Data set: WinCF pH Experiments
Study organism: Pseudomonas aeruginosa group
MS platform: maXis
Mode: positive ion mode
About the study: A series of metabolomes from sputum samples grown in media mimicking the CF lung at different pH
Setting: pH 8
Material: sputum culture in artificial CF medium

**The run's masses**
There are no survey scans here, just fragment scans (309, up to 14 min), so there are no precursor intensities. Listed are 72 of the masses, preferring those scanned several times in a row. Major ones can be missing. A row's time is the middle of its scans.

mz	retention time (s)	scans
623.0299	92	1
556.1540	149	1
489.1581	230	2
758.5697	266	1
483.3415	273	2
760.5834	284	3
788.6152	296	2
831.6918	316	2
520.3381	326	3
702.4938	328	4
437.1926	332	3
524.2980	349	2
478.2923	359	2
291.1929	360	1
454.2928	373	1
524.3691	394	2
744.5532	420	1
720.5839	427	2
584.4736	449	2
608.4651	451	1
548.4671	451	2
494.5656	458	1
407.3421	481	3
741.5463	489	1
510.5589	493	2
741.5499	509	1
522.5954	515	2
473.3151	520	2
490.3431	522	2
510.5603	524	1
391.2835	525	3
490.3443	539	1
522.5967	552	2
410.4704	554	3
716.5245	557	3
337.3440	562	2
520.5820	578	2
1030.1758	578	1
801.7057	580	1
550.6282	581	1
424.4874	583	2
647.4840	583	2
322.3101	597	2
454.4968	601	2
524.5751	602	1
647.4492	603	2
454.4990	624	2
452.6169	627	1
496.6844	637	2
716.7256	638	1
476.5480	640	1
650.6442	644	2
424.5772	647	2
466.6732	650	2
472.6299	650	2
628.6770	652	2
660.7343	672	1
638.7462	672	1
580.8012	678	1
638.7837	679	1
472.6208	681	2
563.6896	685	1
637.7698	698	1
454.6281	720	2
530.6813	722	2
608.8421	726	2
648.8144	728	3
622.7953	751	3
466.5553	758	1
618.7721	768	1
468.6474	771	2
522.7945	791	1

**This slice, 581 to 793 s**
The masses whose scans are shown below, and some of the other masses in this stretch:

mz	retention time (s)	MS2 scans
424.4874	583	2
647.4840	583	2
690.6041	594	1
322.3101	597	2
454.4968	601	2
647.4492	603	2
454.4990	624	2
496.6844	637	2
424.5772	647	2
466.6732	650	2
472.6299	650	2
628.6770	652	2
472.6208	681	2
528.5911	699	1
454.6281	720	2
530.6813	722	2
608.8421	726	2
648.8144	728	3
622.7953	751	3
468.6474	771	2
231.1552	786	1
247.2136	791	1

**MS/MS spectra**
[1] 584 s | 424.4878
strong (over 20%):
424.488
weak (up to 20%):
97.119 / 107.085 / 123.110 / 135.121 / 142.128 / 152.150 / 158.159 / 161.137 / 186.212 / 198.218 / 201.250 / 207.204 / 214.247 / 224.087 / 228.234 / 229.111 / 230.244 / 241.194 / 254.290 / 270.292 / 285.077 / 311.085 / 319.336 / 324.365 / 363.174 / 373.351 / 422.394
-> Ion formula probably C29H62N+. A better scan would help confirm this.

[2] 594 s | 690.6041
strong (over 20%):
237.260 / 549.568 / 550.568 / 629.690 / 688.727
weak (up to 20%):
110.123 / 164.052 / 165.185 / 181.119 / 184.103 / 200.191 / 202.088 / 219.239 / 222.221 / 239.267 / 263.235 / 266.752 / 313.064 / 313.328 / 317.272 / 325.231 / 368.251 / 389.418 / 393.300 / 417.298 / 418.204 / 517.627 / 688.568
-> Ion formula probably C43H80NO5+. Much of the strong signal is not assigned to this ion.

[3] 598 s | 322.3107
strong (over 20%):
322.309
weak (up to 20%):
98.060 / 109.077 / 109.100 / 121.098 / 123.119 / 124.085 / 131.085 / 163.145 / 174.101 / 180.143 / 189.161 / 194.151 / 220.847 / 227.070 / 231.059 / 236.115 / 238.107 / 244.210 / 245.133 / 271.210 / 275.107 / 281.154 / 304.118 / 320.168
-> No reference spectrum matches. Formula: undetermined. By mass alone: 109.077 C6H9N2+.

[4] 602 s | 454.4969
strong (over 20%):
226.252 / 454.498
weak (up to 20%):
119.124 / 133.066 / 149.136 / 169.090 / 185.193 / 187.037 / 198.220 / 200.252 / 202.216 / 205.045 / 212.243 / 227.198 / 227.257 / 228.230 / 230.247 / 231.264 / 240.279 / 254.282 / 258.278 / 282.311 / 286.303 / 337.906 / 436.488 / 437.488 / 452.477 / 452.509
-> Ion formula probably C30H64NO+.
Peak formulas, by exact mass:
454.498: precursor
436.488: C30H62N+ loss of H2O
258.278: C16H36NO+
254.282: C17H36N+
230.247: C14H32NO+
226.252: C15H32N+
202.216: C12H28NO+
198.220: C13H28N+

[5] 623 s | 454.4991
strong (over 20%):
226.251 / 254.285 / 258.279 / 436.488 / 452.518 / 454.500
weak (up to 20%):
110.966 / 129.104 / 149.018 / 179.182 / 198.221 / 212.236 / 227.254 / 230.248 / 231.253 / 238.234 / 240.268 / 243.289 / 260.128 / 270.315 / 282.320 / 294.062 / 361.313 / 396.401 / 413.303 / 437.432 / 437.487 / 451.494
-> Ion formula probably C30H64NO+. A better scan would help confirm this.

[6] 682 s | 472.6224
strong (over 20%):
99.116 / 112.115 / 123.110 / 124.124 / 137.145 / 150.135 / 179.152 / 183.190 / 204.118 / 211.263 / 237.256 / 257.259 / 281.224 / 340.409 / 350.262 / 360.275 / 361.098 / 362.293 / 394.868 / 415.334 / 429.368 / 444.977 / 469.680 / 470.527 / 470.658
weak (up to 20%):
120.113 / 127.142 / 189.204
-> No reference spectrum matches. Formula: undetermined. By mass alone: 120.113 C4H14N3O+, 99.116 C7H15+.

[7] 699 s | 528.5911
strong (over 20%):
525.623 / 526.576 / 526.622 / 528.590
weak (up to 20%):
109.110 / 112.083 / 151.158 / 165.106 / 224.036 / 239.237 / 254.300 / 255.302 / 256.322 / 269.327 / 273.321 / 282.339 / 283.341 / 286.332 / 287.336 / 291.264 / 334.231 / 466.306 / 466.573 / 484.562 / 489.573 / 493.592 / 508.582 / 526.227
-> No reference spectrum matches. Formula: undetermined. Precursor loses HF to 508.582.

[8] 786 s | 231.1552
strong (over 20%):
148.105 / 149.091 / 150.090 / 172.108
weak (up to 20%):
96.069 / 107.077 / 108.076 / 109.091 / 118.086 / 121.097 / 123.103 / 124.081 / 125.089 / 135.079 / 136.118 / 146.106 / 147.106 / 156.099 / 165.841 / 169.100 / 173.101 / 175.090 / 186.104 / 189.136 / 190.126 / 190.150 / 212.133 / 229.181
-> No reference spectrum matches. Formula: undetermined.

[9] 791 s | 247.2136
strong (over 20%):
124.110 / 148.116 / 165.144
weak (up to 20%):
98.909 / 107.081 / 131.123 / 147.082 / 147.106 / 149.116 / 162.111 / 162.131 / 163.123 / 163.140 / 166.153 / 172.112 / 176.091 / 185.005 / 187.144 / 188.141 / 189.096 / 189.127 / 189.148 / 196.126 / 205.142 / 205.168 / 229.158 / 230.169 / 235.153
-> Possibly a dimer of the ion at 124.110. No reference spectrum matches. Formula: undetermined. Precursor loses C3H9N to 188.141. By mass alone: 107.081 C3H11N2O2+.

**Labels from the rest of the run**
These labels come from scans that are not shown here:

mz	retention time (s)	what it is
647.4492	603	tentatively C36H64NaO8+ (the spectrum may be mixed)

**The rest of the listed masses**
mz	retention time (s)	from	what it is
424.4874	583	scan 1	tentatively C29H62N+
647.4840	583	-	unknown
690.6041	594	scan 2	tentatively C43H80NO5+ (the spectrum may be mixed)
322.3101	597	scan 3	unknown
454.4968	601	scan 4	tentatively C30H64NO+
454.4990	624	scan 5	tentatively C30H64NO+
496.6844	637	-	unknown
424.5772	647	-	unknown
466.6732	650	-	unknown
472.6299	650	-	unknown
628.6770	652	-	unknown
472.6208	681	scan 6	unknown
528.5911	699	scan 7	unknown
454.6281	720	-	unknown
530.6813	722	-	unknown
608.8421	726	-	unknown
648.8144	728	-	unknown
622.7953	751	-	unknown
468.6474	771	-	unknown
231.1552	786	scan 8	unknown
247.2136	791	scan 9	unknown